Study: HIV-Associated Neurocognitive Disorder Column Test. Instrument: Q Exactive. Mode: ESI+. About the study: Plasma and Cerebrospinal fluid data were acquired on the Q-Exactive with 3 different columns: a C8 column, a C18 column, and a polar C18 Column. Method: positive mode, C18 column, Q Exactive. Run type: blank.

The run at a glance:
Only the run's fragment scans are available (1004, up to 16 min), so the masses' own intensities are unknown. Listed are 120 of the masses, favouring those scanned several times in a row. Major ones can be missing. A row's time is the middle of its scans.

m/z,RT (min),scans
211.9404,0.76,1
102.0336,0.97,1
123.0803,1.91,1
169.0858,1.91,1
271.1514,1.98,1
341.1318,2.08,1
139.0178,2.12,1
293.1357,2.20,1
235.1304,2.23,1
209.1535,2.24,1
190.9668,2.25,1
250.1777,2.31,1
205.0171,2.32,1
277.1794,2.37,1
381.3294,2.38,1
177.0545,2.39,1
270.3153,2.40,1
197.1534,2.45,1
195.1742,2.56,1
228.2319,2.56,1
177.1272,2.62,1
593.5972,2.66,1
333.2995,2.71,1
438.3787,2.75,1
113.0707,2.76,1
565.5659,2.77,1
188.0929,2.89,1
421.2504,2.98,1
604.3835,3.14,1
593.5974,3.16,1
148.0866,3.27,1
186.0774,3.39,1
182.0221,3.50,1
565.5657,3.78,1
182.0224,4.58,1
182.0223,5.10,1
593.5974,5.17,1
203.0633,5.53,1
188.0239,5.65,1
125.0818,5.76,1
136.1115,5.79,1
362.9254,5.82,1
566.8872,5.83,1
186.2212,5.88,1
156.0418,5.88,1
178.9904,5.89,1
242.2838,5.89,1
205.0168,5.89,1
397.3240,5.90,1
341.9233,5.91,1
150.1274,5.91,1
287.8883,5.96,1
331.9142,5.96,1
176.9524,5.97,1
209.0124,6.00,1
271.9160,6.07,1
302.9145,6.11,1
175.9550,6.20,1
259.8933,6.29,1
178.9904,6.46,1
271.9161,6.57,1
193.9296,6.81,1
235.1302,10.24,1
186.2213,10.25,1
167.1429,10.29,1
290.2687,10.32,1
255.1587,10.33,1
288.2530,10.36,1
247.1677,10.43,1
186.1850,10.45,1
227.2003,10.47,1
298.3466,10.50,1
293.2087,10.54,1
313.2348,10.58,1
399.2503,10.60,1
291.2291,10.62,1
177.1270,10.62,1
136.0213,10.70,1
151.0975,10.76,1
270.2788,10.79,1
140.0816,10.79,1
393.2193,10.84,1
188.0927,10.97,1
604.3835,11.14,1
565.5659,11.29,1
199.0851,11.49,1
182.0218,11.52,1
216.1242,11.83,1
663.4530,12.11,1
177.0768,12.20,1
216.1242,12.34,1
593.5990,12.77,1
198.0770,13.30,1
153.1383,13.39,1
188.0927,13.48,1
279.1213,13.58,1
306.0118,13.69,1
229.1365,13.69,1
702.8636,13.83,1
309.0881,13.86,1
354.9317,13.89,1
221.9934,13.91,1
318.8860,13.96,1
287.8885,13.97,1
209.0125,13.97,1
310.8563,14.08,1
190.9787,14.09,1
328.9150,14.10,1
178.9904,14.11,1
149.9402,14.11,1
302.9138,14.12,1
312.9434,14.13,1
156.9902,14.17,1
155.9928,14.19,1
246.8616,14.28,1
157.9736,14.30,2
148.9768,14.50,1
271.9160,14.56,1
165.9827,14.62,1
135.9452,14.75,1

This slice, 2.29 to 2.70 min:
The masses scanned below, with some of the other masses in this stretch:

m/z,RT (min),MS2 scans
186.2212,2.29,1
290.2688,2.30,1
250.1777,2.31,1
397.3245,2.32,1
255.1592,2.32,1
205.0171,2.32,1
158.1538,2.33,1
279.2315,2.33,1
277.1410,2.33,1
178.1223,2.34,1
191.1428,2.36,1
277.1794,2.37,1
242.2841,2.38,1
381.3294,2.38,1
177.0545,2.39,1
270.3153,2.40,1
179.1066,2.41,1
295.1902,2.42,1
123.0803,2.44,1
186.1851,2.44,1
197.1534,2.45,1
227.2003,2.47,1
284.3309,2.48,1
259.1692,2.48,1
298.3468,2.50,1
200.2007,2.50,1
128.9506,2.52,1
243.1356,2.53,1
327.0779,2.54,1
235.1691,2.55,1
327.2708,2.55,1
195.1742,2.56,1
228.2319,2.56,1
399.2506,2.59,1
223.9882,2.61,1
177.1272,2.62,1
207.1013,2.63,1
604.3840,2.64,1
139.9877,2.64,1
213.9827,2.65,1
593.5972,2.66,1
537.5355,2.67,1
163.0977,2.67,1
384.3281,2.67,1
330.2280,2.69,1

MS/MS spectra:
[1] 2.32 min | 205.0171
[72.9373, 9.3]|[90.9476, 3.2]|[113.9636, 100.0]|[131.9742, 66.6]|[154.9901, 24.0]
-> Reads as inorganic or metal-containing ion.

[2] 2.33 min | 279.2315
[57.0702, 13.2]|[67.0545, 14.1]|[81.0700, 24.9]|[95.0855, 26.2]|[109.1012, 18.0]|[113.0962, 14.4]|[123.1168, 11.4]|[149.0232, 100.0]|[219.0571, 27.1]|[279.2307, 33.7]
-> The ion is C18H31O2+. Likely class: Fatty Acyls.
Assigned peaks: 57.0702 = C4H9+; 67.0545 = C5H7+; 81.0700 = C6H9+ (loss of C12H22O2); 95.0855 = C7H11+ (loss of C11H20O2); 109.1012 = C8H13+ (loss of C10H18O2); 113.0962 = C7H13O+ (loss of C11H18O); 123.1168 = C9H15+ (loss of C9H16O2); 279.2307 = C18H31O2+ (precursor)

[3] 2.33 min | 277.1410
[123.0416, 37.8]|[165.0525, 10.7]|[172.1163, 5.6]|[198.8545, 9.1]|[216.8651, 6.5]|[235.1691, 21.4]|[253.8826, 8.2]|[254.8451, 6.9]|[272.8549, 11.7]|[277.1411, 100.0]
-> The ion is C14H22NaO4+. Another ion of the same compound would help confirm this.

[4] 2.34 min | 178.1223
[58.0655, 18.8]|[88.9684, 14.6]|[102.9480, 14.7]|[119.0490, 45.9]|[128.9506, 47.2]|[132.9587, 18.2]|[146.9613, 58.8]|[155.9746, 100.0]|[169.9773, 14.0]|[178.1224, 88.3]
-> Best ion formula, uncertain: C11H16NO+. Some main peaks are unassigned, so the spectrum may be mixed.

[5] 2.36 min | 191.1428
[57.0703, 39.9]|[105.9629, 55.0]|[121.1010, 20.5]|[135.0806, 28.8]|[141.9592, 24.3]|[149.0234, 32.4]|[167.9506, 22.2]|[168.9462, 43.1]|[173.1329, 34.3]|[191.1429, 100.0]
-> The ion is C13H19O+.

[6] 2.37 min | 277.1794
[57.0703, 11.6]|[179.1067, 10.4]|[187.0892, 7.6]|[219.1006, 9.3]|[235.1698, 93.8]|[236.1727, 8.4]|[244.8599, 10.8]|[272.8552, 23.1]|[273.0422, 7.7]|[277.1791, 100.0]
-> The ion is C17H25O3+.
Chance of each structure for C17H24O3 [M+H]+: (2,6-ditert-butyl-4-formylphenyl) acetate, CC(=O)Oc1c(C(C)(C)C)cc(C=O)cc1C(C)(C)C 0.20; (3,6-ditert-butyl-2-formylphenyl) acetate, CC(=O)Oc1c(C(C)(C)C)ccc(C(C)(C)C)c1C=O 0.10; C=C(C)Cc1c(O)cc(C(C)(C)C)c(OC(C)=O)c1C 0.08; not listed 0.62
Assigned peaks: 57.0703 = C4H9+; 179.1067 = C11H15O2+ (loss of C6H10O); 219.1006 = C13H15O3+ (loss of C4H10); 235.1698 = C15H23O2+ (loss of C2H2O); 277.1791 = C17H25O3+ (precursor)

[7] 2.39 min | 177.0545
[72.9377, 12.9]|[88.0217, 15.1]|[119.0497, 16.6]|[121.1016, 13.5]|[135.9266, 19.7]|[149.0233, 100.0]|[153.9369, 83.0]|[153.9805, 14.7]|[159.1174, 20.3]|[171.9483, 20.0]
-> Best ion formula, uncertain: C10H9O3+. Some main peaks are unassigned, so the spectrum may be mixed.

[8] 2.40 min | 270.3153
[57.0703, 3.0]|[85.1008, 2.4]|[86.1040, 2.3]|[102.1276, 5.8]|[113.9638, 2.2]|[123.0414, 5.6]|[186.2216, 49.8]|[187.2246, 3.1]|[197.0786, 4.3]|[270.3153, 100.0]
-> The ion is C18H40N+. Likely class: Organonitrogen compounds.
Assigned peaks: 57.0703 = C4H9+; 85.1008 = C6H13+ (loss of C12H27N); 102.1276 = C6H16N+ (loss of C12H24); 186.2216 = C12H28N+ (loss of C6H12); 270.3153 = C18H40N+ (precursor)

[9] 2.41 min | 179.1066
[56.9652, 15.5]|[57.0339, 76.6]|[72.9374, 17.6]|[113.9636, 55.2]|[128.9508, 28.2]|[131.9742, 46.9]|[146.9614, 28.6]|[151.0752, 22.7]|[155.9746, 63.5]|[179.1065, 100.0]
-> C11H15O2+; most likely C11H14O2 as [M+H]+. No structure assigned. Some main peaks are unassigned, so the spectrum may be mixed.

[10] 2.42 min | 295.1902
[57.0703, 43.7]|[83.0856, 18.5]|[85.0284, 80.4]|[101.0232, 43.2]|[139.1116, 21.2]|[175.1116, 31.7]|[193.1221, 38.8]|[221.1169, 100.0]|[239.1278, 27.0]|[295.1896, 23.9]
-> C17H27O4+; most likely C17H26O4 as [M+H]+. No structure assigned.
Assigned peaks: 57.0703 = C4H9+; 83.0856 = C6H11+; 85.0284 = C4H5O2+; 101.0232 = C4H5O3+ (loss of C13H22O); 139.1116 = C9H15O+ (loss of C8H12O3); 175.1116 = C12H15O+ (loss of C5H12O3); 193.1221 = C12H17O2+ (loss of C5H10O2); 221.1169 = C13H17O3+ (loss of C4H10O); 239.1278 = C13H19O4+ (loss of C4H8); 295.1896 = C17H27O4+ (precursor)

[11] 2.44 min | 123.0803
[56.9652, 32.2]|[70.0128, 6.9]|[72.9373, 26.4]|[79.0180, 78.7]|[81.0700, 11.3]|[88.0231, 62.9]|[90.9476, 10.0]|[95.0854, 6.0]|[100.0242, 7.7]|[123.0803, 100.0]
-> C8H11O+; most likely C8H10O as [M+H]+. No structure assigned.

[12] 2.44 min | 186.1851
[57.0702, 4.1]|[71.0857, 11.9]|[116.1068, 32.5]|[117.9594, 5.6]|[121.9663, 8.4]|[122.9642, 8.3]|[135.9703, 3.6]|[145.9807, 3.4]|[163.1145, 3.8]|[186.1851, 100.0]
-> C11H24NO+; most likely C11H23NO as [M+H]+. No structure assigned.
Chance of each structure for C11H23NO [M+H]+: CCC(C)CNC(=O)C(C)C(C)C (in silico) 0.10; N-[(2S)-2-methylbutyl]hexanamide, CCCCCC(=O)NCC(C)CC 0.06; 3-methyl-N-(2-methylbutyl)pentanamide, CCC(C)CNC(=O)CC(C)CC 0.06; N-pentylhexanamide, CCCCCNC(=O)CCCCC 0.04; not listed 0.74
Assigned peaks: 57.0702 = C4H9+ (loss of C7H15NO); 71.0857 = C5H11+ (loss of C6H13NO); 116.1068 = C6H14NO+ (loss of C5H10); 186.1851 = C11H24NO+ (precursor)

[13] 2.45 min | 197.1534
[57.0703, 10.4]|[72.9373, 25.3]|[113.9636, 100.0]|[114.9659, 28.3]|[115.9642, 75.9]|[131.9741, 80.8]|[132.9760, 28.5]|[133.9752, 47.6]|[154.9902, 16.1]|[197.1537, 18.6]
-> Reads as inorganic or metal-containing ion.

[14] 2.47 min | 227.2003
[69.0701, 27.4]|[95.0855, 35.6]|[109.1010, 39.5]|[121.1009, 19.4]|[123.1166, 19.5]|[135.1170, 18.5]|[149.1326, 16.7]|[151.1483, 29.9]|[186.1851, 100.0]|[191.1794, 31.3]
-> C14H27O2+; most likely C14H26O2 as [M+H]+. No structure assigned.
Assigned peaks: 69.0701 = C5H9+ (loss of C9H18O2); 95.0855 = C7H11+ (loss of C7H16O2); 109.1010 = C8H13+ (loss of C6H14O2); 121.1009 = C9H13+; 123.1166 = C9H15+ (loss of C5H12O2); 149.1326 = C11H17+; 151.1483 = C11H19+ (loss of C3H8O2); 191.1794 = C14H23+ (loss of 2 H2O)

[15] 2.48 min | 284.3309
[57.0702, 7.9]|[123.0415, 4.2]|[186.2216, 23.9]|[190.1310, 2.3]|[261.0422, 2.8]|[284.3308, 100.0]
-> The ion is C19H42N+. Likely class: Organonitrogen compounds.
Assigned peaks: 57.0702 = C4H9+; 186.2216 = C12H28N+ (loss of C7H14); 284.3308 = C19H42N+ (precursor)

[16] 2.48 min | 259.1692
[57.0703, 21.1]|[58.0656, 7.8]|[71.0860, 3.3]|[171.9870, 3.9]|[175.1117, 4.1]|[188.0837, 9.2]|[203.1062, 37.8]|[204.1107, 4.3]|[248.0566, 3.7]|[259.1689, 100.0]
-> Losses from the precursor: C4H8 to 203.1062. By mass alone: 57.0703 C4H9+.

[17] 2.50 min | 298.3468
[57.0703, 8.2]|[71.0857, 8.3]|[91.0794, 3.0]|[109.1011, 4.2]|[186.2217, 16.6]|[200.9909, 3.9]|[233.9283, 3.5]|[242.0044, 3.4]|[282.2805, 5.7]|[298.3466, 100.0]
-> Best ion formula, uncertain: C20H44N+. Likely class: Organonitrogen compounds.
Assigned peaks: 57.0703 = C4H9+; 71.0857 = C5H11+; 186.2217 = C12H28N+ (loss of C8H16); 298.3466 = C20H44N+ (precursor)

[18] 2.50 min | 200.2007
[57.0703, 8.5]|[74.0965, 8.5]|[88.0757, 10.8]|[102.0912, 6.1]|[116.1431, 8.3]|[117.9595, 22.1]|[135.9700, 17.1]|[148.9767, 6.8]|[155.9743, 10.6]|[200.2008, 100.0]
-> C12H26NO+; most likely C12H25NO as [M+H]+. No structure assigned.

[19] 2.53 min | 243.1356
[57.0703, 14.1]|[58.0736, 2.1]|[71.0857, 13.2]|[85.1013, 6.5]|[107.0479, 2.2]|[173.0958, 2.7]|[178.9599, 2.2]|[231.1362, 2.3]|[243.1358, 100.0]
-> By mass alone: 85.1013 C6H13+, 71.0857 C5H11+, 57.0703 C4H9+.

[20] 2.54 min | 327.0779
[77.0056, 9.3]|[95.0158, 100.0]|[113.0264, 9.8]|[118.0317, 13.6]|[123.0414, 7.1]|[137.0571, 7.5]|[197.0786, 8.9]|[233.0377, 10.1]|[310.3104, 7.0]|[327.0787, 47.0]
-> Unknown.

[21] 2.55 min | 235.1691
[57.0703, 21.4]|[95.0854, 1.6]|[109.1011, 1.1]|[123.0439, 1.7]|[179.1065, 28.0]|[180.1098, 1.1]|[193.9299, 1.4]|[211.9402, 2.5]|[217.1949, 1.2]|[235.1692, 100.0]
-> Likely 3,5-Ditert-butyl-4-hydroxybenzaldehyde, CC(C)(C)c1cc(C=O)cc(C(C)(C)C)c1O (C15H22O2, [M+H]+).
Chance of each structure for C15H22O2 [M+H]+: 3,5-Ditert-butyl-4-hydroxybenzaldehyde, CC(C)(C)c1cc(C=O)cc(C(C)(C)C)c1O 0.86; 3,5-Di-tert-butylsalicylaldehyde, CC(C)(C)c1cc(C=O)c(O)c(C(C)(C)C)c1 0.06; not listed 0.08
Assigned peaks: 57.0703 = C4H9+ from *C(C)(C)C; 95.0854 = C7H11+ (loss of C8H12O2); 123.0439 = C7H7O2+ (loss of C8H16); 179.1065 = C11H15O2+ from *c1cc(C=O)cc(C(C)(C)C)c1O; 235.1692 = C15H23O2+ (precursor)

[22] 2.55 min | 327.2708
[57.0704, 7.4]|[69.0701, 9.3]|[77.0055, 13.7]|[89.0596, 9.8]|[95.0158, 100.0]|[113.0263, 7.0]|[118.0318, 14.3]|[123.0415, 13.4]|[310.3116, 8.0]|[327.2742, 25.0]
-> By mass alone: 89.0596 C4H9O2+, 69.0701 C5H9+.

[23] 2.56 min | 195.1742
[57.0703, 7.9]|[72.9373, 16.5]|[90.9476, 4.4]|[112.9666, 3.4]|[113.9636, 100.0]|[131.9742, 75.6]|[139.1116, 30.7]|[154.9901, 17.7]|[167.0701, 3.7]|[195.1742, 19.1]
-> Best ion formula, uncertain: C13H23O+. The call may need more than this one scan. Some main peaks are unassigned, so the spectrum may be mixed.

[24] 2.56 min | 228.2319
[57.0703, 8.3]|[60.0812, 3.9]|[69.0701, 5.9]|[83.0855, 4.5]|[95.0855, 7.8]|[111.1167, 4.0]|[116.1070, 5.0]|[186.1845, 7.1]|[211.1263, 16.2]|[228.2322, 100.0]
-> C14H30NO+; most likely C14H29NO as [M+H]+. No structure assigned. Likely class: Fatty Acyls.
Assigned peaks: 57.0703 = C4H9+ (loss of C10H21NO); 60.0812 = C3H10N+ (loss of C11H20O); 69.0701 = C5H9+ (loss of C9H21NO); 83.0855 = C6H11+ (loss of C8H19NO); 95.0855 = C7H11+; 111.1167 = C8H15+ (loss of C6H15NO); 116.1070 = C6H14NO+ (loss of C8H16); 186.1845 = C11H24NO+ (loss of C3H6); 228.2322 = C14H30NO+ (precursor)

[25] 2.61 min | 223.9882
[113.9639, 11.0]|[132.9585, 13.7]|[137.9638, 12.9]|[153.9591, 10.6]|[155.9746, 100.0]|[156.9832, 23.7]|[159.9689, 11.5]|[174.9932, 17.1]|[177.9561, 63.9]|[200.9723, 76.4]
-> Reads as inorganic or metal-containing ion.

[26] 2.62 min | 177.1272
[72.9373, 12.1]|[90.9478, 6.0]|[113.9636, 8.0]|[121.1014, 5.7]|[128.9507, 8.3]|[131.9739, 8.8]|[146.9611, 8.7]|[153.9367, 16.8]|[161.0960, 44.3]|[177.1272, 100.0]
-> The ion is C12H17O+.

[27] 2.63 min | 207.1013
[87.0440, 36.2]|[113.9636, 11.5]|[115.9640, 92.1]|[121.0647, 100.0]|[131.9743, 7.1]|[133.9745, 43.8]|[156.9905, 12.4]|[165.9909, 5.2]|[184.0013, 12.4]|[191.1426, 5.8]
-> Best ion formula, uncertain: C12H15O3+. Some main peaks are unassigned, so the spectrum may be mixed.

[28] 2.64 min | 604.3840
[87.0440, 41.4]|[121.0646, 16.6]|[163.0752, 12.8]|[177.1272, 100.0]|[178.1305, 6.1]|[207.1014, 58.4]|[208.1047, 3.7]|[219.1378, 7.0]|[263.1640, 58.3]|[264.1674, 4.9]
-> [M+NH4]+ of C34H50O8: Cc1cc(CCC(=O)OCCOCCOCCOC(=O)CCc2cc(C)c(O)c(C(C)(C)C)c2)cc(C(C)(C)C)c1O, or an isomer much like it. Likely class: Benzene and substituted derivatives.
Chance of each structure for C34H50O8 [M+NH4]+: Cc1cc(CCC(=O)OCCOCCOCCOC(=O)CCc2cc(C)c(O)c(C(C)(C)C)c2)cc(C(C)(C)C)c1O 0.43; not listed 0.57
Assigned peaks: 87.0440 = C4H7O2+; 121.0646 = C8H9O+; 163.0752 = C10H11O2+; 177.1272 = C12H17O+; 207.1014 = C12H15O3+; 219.1378 = C14H19O2+; 263.1640 = C16H23O3+

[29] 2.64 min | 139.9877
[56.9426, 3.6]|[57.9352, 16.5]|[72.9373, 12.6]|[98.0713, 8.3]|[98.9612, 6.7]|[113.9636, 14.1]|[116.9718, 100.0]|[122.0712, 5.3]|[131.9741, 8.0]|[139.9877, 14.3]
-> Reads as inorganic or metal-containing ion.

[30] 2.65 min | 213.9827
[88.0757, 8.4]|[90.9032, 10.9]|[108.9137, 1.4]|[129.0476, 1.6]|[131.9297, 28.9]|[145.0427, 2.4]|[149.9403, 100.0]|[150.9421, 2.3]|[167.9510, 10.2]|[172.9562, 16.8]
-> Reads as inorganic or metal-containing ion.

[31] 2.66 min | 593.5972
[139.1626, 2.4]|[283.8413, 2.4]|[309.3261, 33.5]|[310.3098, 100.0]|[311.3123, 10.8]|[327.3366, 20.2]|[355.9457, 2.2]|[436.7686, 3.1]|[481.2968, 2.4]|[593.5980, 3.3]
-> [M+H]+ of C38H76N2O2; a weak lead is CCCCCCCCCCCCCCCCCC(=O)NCCNC(=O)CCCCCCCCCCCCCCCCC or something close to it. Likely class: Fatty Acyls.
Chance of each structure for C38H76N2O2 [M+H]+: CCCCCCCCCCCCCCCCCC(=O)NCCNC(=O)CCCCCCCCCCCCCCCCC 0.44; not listed 0.56
Assigned peaks: 309.3261 = C20H41N2+; 310.3098 = C20H40NO+; 327.3366 = C20H43N2O+; 593.5980 = C38H77N2O2+ (precursor)

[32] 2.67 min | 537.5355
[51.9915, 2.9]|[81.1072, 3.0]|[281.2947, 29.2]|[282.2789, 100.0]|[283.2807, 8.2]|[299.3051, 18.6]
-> [M+H]+ of C34H68N2O2; a weak lead is N-[2-(hexadecanoylamino)ethyl]hexadecanamide, CCCCCCCCCCCCCCCC(=O)NCCNC(=O)CCCCCCCCCCCCCCC or something close to it. Likely class: Fatty Acyls.
Assigned peaks: 281.2947 = C18H37N2+; 282.2789 = C18H36NO+; 299.3051 = C18H39N2O+

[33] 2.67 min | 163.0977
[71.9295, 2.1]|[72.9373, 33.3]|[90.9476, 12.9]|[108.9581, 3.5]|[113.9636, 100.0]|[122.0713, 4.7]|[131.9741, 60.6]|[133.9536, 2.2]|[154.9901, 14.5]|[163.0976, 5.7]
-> Best ion formula, uncertain: C8H11N4+. The call may need more than this one scan. Some main peaks are unassigned, so the spectrum may be mixed.

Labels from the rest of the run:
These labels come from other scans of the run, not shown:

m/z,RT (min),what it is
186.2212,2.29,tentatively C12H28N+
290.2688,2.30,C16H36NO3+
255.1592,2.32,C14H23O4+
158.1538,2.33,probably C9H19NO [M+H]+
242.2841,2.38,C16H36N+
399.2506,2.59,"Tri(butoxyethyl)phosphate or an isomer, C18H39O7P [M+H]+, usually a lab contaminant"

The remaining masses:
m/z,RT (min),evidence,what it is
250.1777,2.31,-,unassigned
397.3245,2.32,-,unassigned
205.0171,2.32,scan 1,probably an inorganic or metal-containing ion
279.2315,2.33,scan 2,C18H31O2+
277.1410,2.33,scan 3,probably C14H22NaO4+
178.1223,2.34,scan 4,tentatively C11H16NO+ (the spectrum may be mixed)
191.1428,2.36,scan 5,probably C13H19O+
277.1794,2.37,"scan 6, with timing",probably [M+H-H2O]+ of the molecule that gives 295.1902 (C17H26O4)
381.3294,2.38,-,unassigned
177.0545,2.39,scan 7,tentatively C10H9O3+ (the spectrum may be mixed)
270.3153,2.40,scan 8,C18H40N+
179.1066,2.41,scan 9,probably C11H14O2 [M+H]+ (the spectrum may be mixed)
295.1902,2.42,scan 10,probably C17H26O4 [M+H]+
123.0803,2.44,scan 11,probably C8H10O [M+H]+
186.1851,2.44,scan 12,probably C11H23NO [M+H]+
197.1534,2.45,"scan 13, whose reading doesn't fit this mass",unassigned
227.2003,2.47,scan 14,probably C14H26O2 [M+H]+
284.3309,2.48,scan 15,C19H42N+
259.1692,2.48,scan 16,unassigned
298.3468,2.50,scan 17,tentatively C20H44N+
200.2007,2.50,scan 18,probably C12H25NO [M+H]+
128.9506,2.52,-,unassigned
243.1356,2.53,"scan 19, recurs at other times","unassigned (perhaps background, or a peak's tail)"
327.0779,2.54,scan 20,unassigned
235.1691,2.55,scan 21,"likely 3,5-Ditert-butyl-4-hydroxybenzaldehyde, C15H22O2 [M+H]+, usually a lab contaminant"
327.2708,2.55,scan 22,unassigned
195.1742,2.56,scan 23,tentatively C13H23O+ (the spectrum may be mixed)
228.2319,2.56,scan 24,probably C14H29NO [M+H]+
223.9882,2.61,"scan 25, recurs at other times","probably an inorganic or metal-containing ion (perhaps background, or a peak's tail)"
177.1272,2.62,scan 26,probably C12H17O+
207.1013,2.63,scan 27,tentatively C12H15O3+ (the spectrum may be mixed)
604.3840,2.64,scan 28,"Cc1cc(CCC(=O)OCCOCCOCCOC(=O)CCc2cc(C)c(O)c(C(C)(C)C)c2)cc(C(C)(C)C)c1O or an isomer, C34H50O8 [M+NH4]+, usually a lab contaminant"
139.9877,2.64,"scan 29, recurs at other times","probably an inorganic or metal-containing ion (perhaps background, or a peak's tail)"
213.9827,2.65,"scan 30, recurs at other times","probably an inorganic or metal-containing ion (perhaps background, or a peak's tail)"
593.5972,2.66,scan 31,"tentatively CCCCCCCCCCCCCCCCCC(=O)NCCNC(=O)CCCCCCCCCCCCCCCCC or an isomer, C38H76N2O2 [M+H]+, usually a lab contaminant"
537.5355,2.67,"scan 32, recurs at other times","tentatively N-[2-(hexadecanoylamino)ethyl]hexadecanamide or an isomer, C34H68N2O2 [M+H]+, usually a lab contaminant (perhaps background, or a peak's tail)"
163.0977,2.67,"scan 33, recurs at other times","tentatively C8H11N4+ (the spectrum may be mixed) (perhaps background, or a peak's tail)"
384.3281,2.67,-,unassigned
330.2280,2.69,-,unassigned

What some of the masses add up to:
- At 2.42 min, 2 masses probably come from one molecule, C17H26O4: 295.1902 [M+H]+ and 277.1794 [M+H-H2O]+.